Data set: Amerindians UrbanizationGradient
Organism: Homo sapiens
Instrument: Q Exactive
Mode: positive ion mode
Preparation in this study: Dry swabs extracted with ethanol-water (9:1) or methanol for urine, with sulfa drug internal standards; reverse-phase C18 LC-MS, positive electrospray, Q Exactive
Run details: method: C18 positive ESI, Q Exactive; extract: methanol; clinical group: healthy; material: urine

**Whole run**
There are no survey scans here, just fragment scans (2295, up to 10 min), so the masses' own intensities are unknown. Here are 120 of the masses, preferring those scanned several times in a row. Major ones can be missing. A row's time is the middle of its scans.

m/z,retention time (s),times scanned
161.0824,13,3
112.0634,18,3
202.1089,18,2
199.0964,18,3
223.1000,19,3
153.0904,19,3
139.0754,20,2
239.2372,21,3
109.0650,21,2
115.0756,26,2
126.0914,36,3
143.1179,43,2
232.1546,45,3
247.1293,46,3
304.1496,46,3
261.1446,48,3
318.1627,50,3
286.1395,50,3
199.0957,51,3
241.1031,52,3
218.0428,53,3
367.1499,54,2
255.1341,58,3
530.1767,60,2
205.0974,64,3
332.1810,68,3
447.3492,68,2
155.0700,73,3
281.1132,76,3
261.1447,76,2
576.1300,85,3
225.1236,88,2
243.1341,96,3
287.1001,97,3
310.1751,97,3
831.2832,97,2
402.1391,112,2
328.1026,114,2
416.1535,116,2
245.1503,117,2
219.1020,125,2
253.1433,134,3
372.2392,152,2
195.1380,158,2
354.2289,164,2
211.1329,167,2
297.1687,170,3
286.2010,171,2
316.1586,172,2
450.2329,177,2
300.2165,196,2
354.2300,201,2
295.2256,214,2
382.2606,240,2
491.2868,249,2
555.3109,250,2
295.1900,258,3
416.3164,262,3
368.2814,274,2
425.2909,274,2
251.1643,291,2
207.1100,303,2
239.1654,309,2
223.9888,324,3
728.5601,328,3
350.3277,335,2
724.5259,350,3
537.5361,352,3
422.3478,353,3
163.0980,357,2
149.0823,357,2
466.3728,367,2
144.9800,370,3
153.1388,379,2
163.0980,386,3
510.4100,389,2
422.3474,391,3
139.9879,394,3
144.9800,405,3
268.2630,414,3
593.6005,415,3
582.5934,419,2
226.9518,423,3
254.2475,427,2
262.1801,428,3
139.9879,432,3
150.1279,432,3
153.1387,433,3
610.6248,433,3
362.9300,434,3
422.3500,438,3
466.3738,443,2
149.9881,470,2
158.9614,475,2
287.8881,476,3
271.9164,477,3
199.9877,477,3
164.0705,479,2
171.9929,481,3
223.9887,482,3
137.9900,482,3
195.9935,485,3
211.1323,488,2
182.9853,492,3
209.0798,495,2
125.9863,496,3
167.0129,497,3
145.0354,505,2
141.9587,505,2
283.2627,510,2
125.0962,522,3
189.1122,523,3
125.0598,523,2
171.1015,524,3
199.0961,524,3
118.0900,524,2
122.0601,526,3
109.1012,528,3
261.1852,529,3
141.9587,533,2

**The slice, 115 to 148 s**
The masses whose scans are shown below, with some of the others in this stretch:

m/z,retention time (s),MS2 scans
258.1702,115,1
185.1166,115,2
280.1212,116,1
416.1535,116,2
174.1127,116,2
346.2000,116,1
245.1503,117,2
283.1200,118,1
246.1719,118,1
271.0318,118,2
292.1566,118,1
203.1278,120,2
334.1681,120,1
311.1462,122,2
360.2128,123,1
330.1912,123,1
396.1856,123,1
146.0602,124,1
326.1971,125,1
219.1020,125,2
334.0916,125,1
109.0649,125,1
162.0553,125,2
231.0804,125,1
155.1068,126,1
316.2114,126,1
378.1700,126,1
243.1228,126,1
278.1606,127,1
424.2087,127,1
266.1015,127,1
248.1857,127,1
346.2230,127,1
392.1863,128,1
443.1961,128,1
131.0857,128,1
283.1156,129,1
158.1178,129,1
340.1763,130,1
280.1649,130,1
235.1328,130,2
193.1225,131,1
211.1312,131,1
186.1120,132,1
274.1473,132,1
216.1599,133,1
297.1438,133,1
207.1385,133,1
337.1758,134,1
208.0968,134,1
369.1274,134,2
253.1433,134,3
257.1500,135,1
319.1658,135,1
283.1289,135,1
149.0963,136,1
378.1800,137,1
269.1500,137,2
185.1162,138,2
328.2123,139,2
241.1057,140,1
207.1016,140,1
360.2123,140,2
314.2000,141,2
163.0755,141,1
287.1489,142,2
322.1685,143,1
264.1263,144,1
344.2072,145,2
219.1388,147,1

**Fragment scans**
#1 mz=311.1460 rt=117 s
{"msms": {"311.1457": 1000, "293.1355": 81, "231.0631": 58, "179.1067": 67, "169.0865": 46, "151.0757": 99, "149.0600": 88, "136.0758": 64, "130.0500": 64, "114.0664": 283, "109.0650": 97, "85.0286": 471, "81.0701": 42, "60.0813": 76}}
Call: Best ion formula, uncertain: C14H24NaO6+. This scan alone may not settle the call.
Fragment ions:
  311.1457 = C14H24NaO6+ (precursor)
  293.1355 = C14H22NaO5+
  179.1067 = C11H15O2+
  169.0865 = C9H13O3+
  151.0757 = C9H11O2+
  149.0600 = C9H9O2+
  109.0650 = C7H9O+
  85.0286 = C4H5O2+
  81.0701 = C6H9+

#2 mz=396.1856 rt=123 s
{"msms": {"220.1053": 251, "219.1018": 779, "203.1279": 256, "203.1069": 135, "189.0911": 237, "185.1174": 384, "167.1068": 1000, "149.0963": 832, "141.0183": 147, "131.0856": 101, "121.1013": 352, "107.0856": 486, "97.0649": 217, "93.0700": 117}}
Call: C16H30NO10+; most likely C16H26O10 as [M+NH4]+. No structure assigned.
Fragment ions:
  219.1018 = C13H15O3+
  203.1279 = C10H19O4+
  203.1069 = C13H15O2+
  189.0911 = C12H13O2+
  185.1174 = C10H17O3+
  167.1068 = C10H15O2+
  149.0963 = C10H13O+
  141.0183 = C6H5O4+
  131.0856 = C10H11+
  121.1013 = C9H13+
  107.0856 = C8H11+
  97.0649 = C6H9O+
  93.0700 = C7H9+

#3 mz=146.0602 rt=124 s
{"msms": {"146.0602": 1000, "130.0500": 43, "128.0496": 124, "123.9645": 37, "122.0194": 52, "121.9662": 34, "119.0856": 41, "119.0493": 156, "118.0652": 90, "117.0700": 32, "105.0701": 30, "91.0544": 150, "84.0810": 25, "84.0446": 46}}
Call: Ion formula C9H8NO+; adduct and structure open.
Fragment ions:
  146.0602 = C9H8NO+ (precursor)
  128.0496 = C9H6N+
  119.0493 = C8H7O+
  118.0652 = C8H8N+
  91.0544 = C7H7+

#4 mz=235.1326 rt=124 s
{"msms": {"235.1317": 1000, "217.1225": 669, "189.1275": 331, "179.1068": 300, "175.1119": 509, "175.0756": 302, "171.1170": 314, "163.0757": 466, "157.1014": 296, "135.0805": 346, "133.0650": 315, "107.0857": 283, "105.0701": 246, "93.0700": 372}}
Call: Ion formula C14H19O3+; adduct and structure open.
Fragment ions:
  235.1317 = C14H19O3+ (precursor)
  217.1225 = C14H17O2+
  189.1275 = C13H17O+
  179.1068 = C11H15O2+
  175.1119 = C12H15O+
  175.0756 = C11H11O2+
  171.1170 = C13H15+
  163.0757 = C10H11O2+
  157.1014 = C12H13+
  135.0805 = C9H11O+
  133.0650 = C9H9O+
  107.0857 = C8H11+
  105.0701 = C8H9+
  93.0700 = C7H9+

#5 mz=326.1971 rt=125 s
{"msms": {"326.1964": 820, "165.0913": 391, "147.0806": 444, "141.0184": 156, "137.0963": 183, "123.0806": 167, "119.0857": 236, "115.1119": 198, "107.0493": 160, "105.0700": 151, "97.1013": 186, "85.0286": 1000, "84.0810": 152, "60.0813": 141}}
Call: [M+H]+ of CAR 10:3;O, C17H27NO5 (rule-based lipid annotation).
Fragment ions:
  326.1964 = C17H28NO5+ (precursor)
  165.0913 = C10H13O2+
  147.0806 = C10H11O+
  141.0184 = C6H5O4+
  137.0963 = C9H13O+
  123.0806 = C8H11O+
  119.0857 = C9H11+
  115.1119 = C7H15O+
  107.0493 = C7H7O+
  105.0700 = C8H9+
  97.1013 = C7H13+
  85.0286 = C4H5O2+
  84.0810 = C5H10N+
  60.0813 = C3H10N+

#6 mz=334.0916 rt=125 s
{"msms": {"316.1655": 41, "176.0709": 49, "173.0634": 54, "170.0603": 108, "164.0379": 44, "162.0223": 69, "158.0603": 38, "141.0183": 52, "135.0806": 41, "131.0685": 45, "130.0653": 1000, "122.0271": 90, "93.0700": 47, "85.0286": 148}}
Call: Ion formula C16H16NO7+; adduct and structure open.
Fragment ions:
  176.0709 = C10H10NO2+
  170.0603 = C11H8NO+
  141.0183 = C6H5O4+
  135.0806 = C9H11O+
  130.0653 = C9H8N+
  93.0700 = C7H9+
  85.0286 = C4H5O2+
Structure candidates for C16H17NO8 [M+H-H2O]+, most likely first:
  Indolylacetylglucuronide, O=C(Cc1c[nH]c2ccccc12)OC1OC(C(=O)O)C(O)C(O)C1O (0.07)
  O=C(O)Cc1cn(C2OC(C(=O)O)C(O)C(O)C2O)c2ccccc12 (in silico) (0.04)
  something else (0.89)

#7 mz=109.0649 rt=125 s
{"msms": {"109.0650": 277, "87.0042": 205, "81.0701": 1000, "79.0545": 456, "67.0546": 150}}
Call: Ion formula C7H9O+; adduct and structure open.
Fragment ions:
  109.0650 = C7H9O+ (precursor)
  81.0701 = C6H9+
  79.0545 = C6H7+
  67.0546 = C5H7+

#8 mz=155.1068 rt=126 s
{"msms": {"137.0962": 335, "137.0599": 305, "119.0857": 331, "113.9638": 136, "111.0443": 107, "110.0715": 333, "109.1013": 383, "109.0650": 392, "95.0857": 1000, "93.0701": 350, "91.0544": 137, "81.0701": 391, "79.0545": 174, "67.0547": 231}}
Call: Ion formula C9H15O2+; adduct and structure open.
Fragment ions:
  137.0962 = C9H13O+
  119.0857 = C9H11+
  111.0443 = C6H7O2+
  109.1013 = C8H13+
  109.0650 = C7H9O+
  95.0857 = C7H11+
  93.0701 = C7H9+
  91.0544 = C7H7+
  81.0701 = C6H9+
  79.0545 = C6H7+
  67.0547 = C5H7+

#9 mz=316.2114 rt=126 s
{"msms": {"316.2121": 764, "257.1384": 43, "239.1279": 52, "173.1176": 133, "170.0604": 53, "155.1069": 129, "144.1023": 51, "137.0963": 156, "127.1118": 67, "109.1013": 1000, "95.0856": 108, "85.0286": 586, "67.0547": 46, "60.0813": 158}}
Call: acylcarnitine; CAR 9:1;O; C16H29NO5; [M+H]+.
Fragment ions:
  316.2121 = C16H30NO5+ (precursor)
  257.1384 = C13H21O5+
  239.1279 = C13H19O4+
  173.1176 = C9H17O3+
  155.1069 = C9H15O2+
  144.1023 = C7H14NO2+
  137.0963 = C9H13O+
  127.1118 = C8H15O+
  109.1013 = C8H13+
  95.0856 = C7H11+
  85.0286 = C4H5O2+
  67.0547 = C5H7+
  60.0813 = C3H10N+

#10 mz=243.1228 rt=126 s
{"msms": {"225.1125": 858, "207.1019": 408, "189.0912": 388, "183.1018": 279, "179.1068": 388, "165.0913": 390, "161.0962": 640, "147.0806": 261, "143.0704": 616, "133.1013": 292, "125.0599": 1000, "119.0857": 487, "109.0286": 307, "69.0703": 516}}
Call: Ion formula C12H19O5+; adduct and structure open.
Fragment ions:
  225.1125 = C12H17O4+
  207.1019 = C12H15O3+
  189.0912 = C12H13O2+
  183.1018 = C10H15O3+
  179.1068 = C11H15O2+
  165.0913 = C10H13O2+
  161.0962 = C11H13O+
  147.0806 = C10H11O+
  143.0704 = C7H11O3+
  133.1013 = C10H13+
  125.0599 = C7H9O2+
  119.0857 = C9H11+
  109.0286 = C6H5O2+
  69.0703 = C5H9+

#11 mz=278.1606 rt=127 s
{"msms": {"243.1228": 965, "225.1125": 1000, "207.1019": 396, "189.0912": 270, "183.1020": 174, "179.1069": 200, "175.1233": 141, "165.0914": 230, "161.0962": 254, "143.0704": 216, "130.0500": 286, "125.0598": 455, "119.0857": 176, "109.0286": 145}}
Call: Ion formula C12H24NO6+; adduct and structure open.
Fragment ions:
  243.1228 = C12H19O5+
  225.1125 = C12H17O4+
  207.1019 = C12H15O3+
  189.0912 = C12H13O2+
  183.1020 = C10H15O3+
  179.1069 = C11H15O2+
  165.0914 = C10H13O2+
  161.0962 = C11H13O+
  143.0704 = C7H11O3+
  125.0598 = C7H9O2+
  119.0857 = C9H11+
  109.0286 = C6H5O2+

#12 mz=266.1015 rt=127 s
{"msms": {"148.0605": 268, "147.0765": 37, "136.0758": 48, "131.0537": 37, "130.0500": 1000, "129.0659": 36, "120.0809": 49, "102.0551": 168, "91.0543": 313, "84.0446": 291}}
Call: [M+H]+, C13H15NO5, O=C(O)CCC(NC(=O)Cc1ccccc1)C(=O)O, N-Phenylacetylglutamic acid [level 2].
Fragment ions:
  148.0605 = C5H10NO4+ from *NC(CCC(=O)O)C(=O)O
  130.0500 = C5H8NO3+
  102.0551 = C4H8NO2+
  91.0543 = C7H7+ benzyl/tropylium
  84.0446 = C4H6NO+

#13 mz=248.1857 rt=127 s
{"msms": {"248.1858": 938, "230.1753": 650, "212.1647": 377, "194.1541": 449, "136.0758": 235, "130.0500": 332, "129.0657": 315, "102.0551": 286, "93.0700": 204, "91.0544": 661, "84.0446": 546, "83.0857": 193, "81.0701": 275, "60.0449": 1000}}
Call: Ion formula C12H26NO4+; adduct and structure open.
Fragment ions:
  248.1858 = C12H26NO4+ (precursor)
  230.1753 = C12H24NO3+
  212.1647 = C12H22NO2+
  194.1541 = C12H20NO+
  136.0758 = C8H10NO+
  130.0500 = C5H8NO3+
  102.0551 = C4H8NO2+
  93.0700 = C7H9+
  91.0544 = C7H7+
  84.0446 = C4H6NO+
  83.0857 = C6H11+
  81.0701 = C6H9+
  60.0449 = C2H6NO+

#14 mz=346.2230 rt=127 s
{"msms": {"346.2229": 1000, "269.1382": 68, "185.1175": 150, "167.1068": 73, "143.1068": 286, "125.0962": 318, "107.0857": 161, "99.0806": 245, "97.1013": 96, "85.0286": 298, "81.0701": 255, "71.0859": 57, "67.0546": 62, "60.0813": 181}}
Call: Fragments are those of a acylcarnitine. Mass fits CAR 10:1;O2, C17H31NO6, as [M+H]+. The places of the oxygens and of any double bond are not determined.
Fragment ions:
  346.2229 = C17H32NO6+ (precursor)
  269.1382 = C14H21O5+
  185.1175 = C10H17O3+
  167.1068 = C10H15O2+
  143.1068 = C8H15O2+
  125.0962 = C8H13O+
  107.0857 = C8H11+
  99.0806 = C6H11O+
  97.1013 = C7H13+
  85.0286 = C4H5O2+
  81.0701 = C6H9+
  71.0859 = C5H11+
  67.0546 = C5H7+
  60.0813 = C3H10N+

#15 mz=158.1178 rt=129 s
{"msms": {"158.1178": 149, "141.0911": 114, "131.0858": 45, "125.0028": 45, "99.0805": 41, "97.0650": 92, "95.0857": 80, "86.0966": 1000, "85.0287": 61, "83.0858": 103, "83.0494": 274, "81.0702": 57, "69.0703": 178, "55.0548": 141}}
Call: Ion formula C8H16NO2+; adduct and structure open.
Fragment ions:
  158.1178 = C8H16NO2+ (precursor)
  141.0911 = C8H13O2+
  99.0805 = C6H11O+
  97.0650 = C6H9O+
  95.0857 = C7H11+
  86.0966 = C5H12N+
  85.0287 = C4H5O2+
  83.0858 = C6H11+
  83.0494 = C5H7O+
  81.0702 = C6H9+
  69.0703 = C5H9+
  55.0548 = C4H7+
Structure candidates for C8H15NO2 [M+H]+, most likely first:
  4-amino-5-methylheptane-2,3-dione, CCC(C)C(N)C(=O)C(C)=O (0.10)
  something else (0.90)

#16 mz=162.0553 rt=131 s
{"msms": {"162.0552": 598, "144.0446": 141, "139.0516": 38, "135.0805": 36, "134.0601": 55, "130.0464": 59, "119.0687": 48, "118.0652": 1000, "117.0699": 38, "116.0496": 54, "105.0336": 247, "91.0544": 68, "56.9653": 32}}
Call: Tentative: Indole-3-carboxylic acid (C9H7NO2, [M+H]+), c1[nH]c2ccccc2c1C(=O)O, or a close isomer.
Fragment ions:
  162.0552 = C9H8NO2+ (precursor)
  144.0446 = C9H6NO+
  134.0601 = C8H8NO+
  118.0652 = C8H8N+
  116.0496 = C8H6N+
  91.0544 = C7H7+

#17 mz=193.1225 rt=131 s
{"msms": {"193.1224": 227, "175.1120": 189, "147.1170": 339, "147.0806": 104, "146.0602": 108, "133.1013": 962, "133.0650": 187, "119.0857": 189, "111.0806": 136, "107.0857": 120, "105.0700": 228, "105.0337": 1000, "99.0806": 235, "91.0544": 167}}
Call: Ion formula C12H17O2+; adduct and structure open.
Fragment ions:
  193.1224 = C12H17O2+ (precursor)
  175.1120 = C12H15O+
  147.1170 = C11H15+
  147.0806 = C10H11O+
  133.1013 = C10H13+
  133.0650 = C9H9O+
  119.0857 = C9H11+
  111.0806 = C7H11O+
  107.0857 = C8H11+
  105.0700 = C8H9+
  105.0337 = C7H5O+
  99.0806 = C6H11O+
  91.0544 = C7H7+

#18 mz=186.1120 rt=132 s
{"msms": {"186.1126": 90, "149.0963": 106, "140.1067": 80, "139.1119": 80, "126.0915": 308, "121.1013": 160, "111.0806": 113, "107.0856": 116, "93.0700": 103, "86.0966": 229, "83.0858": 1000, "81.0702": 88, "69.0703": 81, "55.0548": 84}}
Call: Ion formula C9H16NO3+; adduct and structure open.
Fragment ions:
  186.1126 = C9H16NO3+ (precursor)
  140.1067 = C8H14NO+
  126.0915 = C7H12NO+
  111.0806 = C7H11O+
  107.0856 = C8H11+
  93.0700 = C7H9+
  86.0966 = C5H12N+
  83.0858 = C6H11+
  81.0702 = C6H9+
  69.0703 = C5H9+
  55.0548 = C4H7+

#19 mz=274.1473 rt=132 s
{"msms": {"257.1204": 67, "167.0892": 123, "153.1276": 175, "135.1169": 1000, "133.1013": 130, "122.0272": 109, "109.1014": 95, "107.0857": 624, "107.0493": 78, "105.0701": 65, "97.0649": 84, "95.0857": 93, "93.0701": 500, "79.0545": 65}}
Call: C13H24NO3S+; most likely C13H23NO3S as [M+H]+. No structure assigned.
Fragment ions:
  257.1204 = C13H21O3S+
  167.0892 = C10H15S+
  153.1276 = C10H17O+
  135.1169 = C10H15+
  133.1013 = C10H13+
  122.0272 = C3H8NO2S+
  109.1014 = C8H13+
  107.0857 = C8H11+
  107.0493 = C7H7O+
  105.0701 = C8H9+
  97.0649 = C6H9O+
  95.0857 = C7H11+
  93.0701 = C7H9+
  79.0545 = C6H7+
Structure candidates for C13H23NO3S [M+H]+, most likely first:
  CC1(O)CC2C(CC1SCC(N)C(=O)O)C2(C)C (0.06)
  CC1CCC(C(C)(C)SCC(N)C(=O)O)C(=O)C1 (0.05)
  something else (0.89)

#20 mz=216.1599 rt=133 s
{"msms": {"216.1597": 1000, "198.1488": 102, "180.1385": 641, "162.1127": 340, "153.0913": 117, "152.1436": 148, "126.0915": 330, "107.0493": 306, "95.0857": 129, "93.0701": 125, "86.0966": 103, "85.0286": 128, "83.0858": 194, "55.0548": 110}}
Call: C11H22NO3+; most likely C11H21NO3 as [M+H]+. No structure assigned.
Fragment ions:
  216.1597 = C11H22NO3+ (precursor)
  198.1488 = C11H20NO2+
  180.1385 = C11H18NO+
  162.1127 = C7H16NO3+
  153.0913 = C9H13O2+
  152.1436 = C10H18N+
  126.0915 = C7H12NO+
  107.0493 = C7H7O+
  95.0857 = C7H11+
  93.0701 = C7H9+
  86.0966 = C5H12N+
  85.0286 = C4H5O2+
  83.0858 = C6H11+
  55.0548 = C4H7+

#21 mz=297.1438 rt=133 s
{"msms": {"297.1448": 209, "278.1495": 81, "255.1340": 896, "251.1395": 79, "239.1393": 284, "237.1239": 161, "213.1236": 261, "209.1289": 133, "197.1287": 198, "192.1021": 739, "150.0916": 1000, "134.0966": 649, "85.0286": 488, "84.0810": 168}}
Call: C14H21N2O5+; most likely C14H20N2O5 as [M+H]+. No structure assigned.
Fragment ions:
  297.1448 = C14H21N2O5+ (precursor)
  255.1340 = C12H19N2O4+
  251.1395 = C13H19N2O3+
  239.1393 = C12H19N2O3+
  237.1239 = C12H17N2O3+
  213.1236 = C10H17N2O3+
  209.1289 = C11H17N2O2+
  197.1287 = C10H17N2O2+
  192.1021 = C11H14NO2+
  150.0916 = C9H12NO+
  134.0966 = C9H12N+
  85.0286 = C4H5O2+
  84.0810 = C5H10N+

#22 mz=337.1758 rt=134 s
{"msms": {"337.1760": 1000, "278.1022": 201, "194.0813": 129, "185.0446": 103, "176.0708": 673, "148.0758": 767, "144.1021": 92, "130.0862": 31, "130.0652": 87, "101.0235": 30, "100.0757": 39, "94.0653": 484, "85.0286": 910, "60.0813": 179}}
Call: C17H25N2O5+; most likely C17H24N2O5 as [M+H]+. No structure assigned.
Fragment ions:
  337.1760 = C17H25N2O5+ (precursor)
  278.1022 = C14H16NO5+
  194.0813 = C10H12NO3+
  185.0446 = C8H9O5+
  176.0708 = C10H10NO2+
  148.0758 = C9H10NO+
  144.1021 = C7H14NO2+
  130.0652 = C9H8N+
  100.0757 = C5H10NO+
  94.0653 = C6H8N+
  85.0286 = C4H5O2+
  60.0813 = C3H10N+
Structure candidates for C17H24N2O5 [M+H]+, most likely first:
  C[N+](C)(C)CC(CC(=O)[O-])OC(=O)CCC(=O)Nc1ccccc1 (in silico) (0.22)
  something else (0.78)

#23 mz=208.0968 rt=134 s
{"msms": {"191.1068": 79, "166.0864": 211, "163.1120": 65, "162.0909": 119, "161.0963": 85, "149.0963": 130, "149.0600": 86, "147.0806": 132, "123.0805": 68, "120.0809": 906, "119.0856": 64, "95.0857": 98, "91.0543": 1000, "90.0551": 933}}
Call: C11H14NO3+; most likely C11H13NO3 as [M+H]+. No structure assigned.
Fragment ions:
  166.0864 = C9H12NO2+
  162.0909 = C10H12NO+
  149.0963 = C10H13O+
  149.0600 = C9H9O2+
  147.0806 = C10H11O+
  123.0805 = C8H11O+
  120.0809 = C8H10N+
  119.0856 = C9H11+
  95.0857 = C7H11+
  91.0543 = C7H7+
  90.0551 = C3H8NO2+
Structure candidates for C11H13NO3 [M+H]+, most likely first:
  phenylacetylalanine, CC(NC(=O)Cc1ccccc1)C(=O)O (0.20)
  something else (0.80)

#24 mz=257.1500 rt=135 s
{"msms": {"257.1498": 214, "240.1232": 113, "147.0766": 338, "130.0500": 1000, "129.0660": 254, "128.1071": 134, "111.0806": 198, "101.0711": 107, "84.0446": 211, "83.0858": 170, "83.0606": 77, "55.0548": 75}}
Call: C12H21N2O4+; most likely C12H20N2O4 as [M+H]+. No structure assigned.
Fragment ions:
  257.1498 = C12H21N2O4+ (precursor)
  240.1232 = C12H18NO4+
  147.0766 = C5H11N2O3+
  130.0500 = C5H8NO3+
  129.0660 = C5H9N2O2+
  128.1071 = C7H14NO+
  111.0806 = C7H11O+
  101.0711 = C4H9N2O+
  84.0446 = C4H6NO+
  83.0858 = C6H11+
  83.0606 = C4H7N2+
  55.0548 = C4H7+
Structure candidates for C12H20N2O4 [M+H]+, most likely first:
  N(2)-[(2E)-3-methylhex-2-enoyl]-glutamine, CCCC(C)=CC(=O)NC(CCC(N)=O)C(=O)O (0.17)
  5-amino-2-(hept-2-enoylamino)-5-oxopentanoic acid, CCCCC=CC(=O)NC(CCC(N)=O)C(=O)O (in silico) (0.06)
  something else (0.77)

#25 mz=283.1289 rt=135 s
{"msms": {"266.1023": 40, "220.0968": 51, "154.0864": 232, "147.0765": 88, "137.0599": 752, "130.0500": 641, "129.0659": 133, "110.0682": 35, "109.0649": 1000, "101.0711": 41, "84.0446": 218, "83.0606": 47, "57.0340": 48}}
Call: Level 3: related to the [M+H]+ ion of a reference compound, CC=CC=CC(=O)NC(CCC(N)=O)C(=O)O, with +C2H2O (+42.0106 Da). (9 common, 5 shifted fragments) Likely C13H18N2O5, observed as [M+H]+. The scaffold is a hypothesis.
Fragment ions:
  266.1023 = C13H16NO5+
  154.0864 = C8H12NO2+
  147.0765 = C5H11N2O3+
  137.0599 = C8H9O2+
  130.0500 = C5H8NO3+
  129.0659 = C5H9N2O2+
  109.0649 = C7H9O+
  101.0711 = C4H9N2O+
  84.0446 = C4H6NO+
  83.0606 = C4H7N2+
  57.0340 = C3H5O+

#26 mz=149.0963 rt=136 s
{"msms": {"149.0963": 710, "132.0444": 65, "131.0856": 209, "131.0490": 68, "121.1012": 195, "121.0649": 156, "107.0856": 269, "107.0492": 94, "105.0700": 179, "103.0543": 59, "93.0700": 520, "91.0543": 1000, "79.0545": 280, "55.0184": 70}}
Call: Ion formula C10H13O+; adduct and structure open.
Fragment ions:
  149.0963 = C10H13O+ (precursor)
  131.0856 = C10H11+
  121.1012 = C9H13+
  121.0649 = C8H9O+
  107.0856 = C8H11+
  107.0492 = C7H7O+
  105.0700 = C8H9+
  103.0543 = C8H7+
  93.0700 = C7H9+
  91.0543 = C7H7+
  79.0545 = C6H7+
  55.0184 = C3H3O+

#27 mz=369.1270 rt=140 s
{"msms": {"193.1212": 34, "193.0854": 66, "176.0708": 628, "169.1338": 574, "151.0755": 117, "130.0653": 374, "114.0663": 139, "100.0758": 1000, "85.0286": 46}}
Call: C16H21N2O8+; most likely C16H17NO8 as [M+NH4]+. No structure assigned.
Fragment ions:
  193.0854 = C11H13O3+
  176.0708 = C10H10NO2+
  169.1338 = C9H17N2O+
  151.0755 = C9H11O2+
  130.0653 = C9H8N+
  100.0758 = C5H10NO+
  85.0286 = C4H5O2+
Structure candidates for C16H17NO8 [M+NH4]+, most likely first:
  Indolylacetylglucuronide, O=C(Cc1c[nH]c2ccccc12)OC1OC(C(=O)O)C(O)C(O)C1O (0.18)
  O=C(O)Cc1cn(C2OC(C(=O)O)C(O)C(O)C2O)c2ccccc12 (in silico) (0.04)
  something else (0.78)

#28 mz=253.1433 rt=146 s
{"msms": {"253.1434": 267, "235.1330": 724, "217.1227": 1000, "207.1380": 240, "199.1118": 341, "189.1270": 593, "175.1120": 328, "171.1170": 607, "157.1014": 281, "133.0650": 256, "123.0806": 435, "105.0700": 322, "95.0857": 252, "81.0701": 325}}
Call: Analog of Verrucarol (CC1=CC2OC3CC(O)C(C)(C2(CO)CC1)C31CO1); mass difference -14.0157, -CH2. 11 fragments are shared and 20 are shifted. Ion C14H21O4+, neutral C14H20O4. The formula is firmer than the structure.
Fragment ions:
  253.1434 = C14H21O4+ (precursor)
  235.1330 = C14H19O3+
  217.1227 = C14H17O2+
  199.1118 = C14H15O+
  189.1270 = C13H17O+
  175.1120 = C12H15O+
  171.1170 = C13H15+
  157.1014 = C12H13+
  133.0650 = C9H9O+
  123.0806 = C8H11O+
  105.0700 = C8H9+
  95.0857 = C7H11+
  81.0701 = C6H9+

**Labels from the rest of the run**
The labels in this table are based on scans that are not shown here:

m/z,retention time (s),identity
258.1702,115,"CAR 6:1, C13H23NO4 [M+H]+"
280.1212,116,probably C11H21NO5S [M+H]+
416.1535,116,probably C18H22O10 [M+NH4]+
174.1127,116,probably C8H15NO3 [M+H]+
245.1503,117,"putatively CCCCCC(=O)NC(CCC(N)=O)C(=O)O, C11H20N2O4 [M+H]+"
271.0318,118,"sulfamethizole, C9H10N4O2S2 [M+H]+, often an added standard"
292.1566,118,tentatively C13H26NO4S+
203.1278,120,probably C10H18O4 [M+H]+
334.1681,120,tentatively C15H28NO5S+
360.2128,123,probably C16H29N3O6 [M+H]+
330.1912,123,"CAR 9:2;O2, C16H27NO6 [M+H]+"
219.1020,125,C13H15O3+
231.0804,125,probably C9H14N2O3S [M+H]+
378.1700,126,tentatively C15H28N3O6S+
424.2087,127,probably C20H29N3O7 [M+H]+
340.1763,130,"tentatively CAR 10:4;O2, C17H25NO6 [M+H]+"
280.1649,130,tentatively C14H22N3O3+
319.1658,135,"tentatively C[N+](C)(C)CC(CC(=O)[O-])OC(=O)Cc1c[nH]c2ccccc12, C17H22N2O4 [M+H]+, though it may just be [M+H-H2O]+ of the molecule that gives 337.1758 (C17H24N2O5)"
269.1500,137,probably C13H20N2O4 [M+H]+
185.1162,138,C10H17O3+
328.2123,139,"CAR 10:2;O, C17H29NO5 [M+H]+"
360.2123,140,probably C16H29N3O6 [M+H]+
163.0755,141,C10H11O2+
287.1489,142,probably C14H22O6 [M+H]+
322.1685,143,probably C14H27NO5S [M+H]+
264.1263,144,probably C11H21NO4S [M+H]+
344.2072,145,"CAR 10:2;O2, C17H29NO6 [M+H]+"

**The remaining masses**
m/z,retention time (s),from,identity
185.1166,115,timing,probably [M+H-H2O]+ of the molecule that gives 203.1278 (C10H18O4)
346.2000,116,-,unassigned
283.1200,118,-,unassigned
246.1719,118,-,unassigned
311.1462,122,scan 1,tentatively C14H24NaO6+
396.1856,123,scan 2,probably C16H26O10 [M+NH4]+
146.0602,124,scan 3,C9H8NO+
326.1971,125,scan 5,"CAR 10:3;O, C17H27NO5 [M+H]+"
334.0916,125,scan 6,C16H16NO7+
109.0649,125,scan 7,C7H9O+
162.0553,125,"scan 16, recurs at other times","tentatively Indole-3-carboxylic acid or an isomer, C9H7NO2 [M+H]+ (perhaps background, or a peak's tail)"
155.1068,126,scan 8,C9H15O2+
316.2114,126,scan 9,"CAR 9:1;O, C16H29NO5 [M+H]+"
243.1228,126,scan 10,C12H19O5+
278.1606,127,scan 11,C12H24NO6+
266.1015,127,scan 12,"putatively N-Phenylacetylglutamic acid, C13H15NO5 [M+H]+"
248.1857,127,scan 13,C12H26NO4+
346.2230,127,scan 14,"CAR 10:1;O2, C17H31NO6 [M+H]+"
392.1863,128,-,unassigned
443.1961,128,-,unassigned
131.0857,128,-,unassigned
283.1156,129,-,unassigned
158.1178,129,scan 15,C8H16NO2+
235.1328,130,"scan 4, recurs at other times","C14H19O3+ (perhaps background, or a peak's tail)"
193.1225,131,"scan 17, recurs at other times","C12H17O2+ (perhaps background, or a peak's tail)"
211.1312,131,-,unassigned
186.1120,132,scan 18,C9H16NO3+
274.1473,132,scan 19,probably C13H23NO3S [M+H]+
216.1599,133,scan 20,probably C11H21NO3 [M+H]+
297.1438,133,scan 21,probably C14H20N2O5 [M+H]+
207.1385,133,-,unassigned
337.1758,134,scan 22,probably C17H24N2O5 [M+H]+
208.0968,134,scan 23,probably C11H13NO3 [M+H]+
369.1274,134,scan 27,probably C16H17NO8 [M+NH4]+
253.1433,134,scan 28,C14H21O4+
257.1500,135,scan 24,probably C12H20N2O4 [M+H]+
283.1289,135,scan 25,probably C13H18N2O5 [M+H]+
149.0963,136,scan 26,C10H13O+
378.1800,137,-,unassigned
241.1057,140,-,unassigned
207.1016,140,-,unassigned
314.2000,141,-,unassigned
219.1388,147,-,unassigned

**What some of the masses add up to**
- At 120 s, 2 masses probably come from one molecule, C10H18O4: 203.1278 [M+H]+ and 185.1166 [M+H-H2O]+.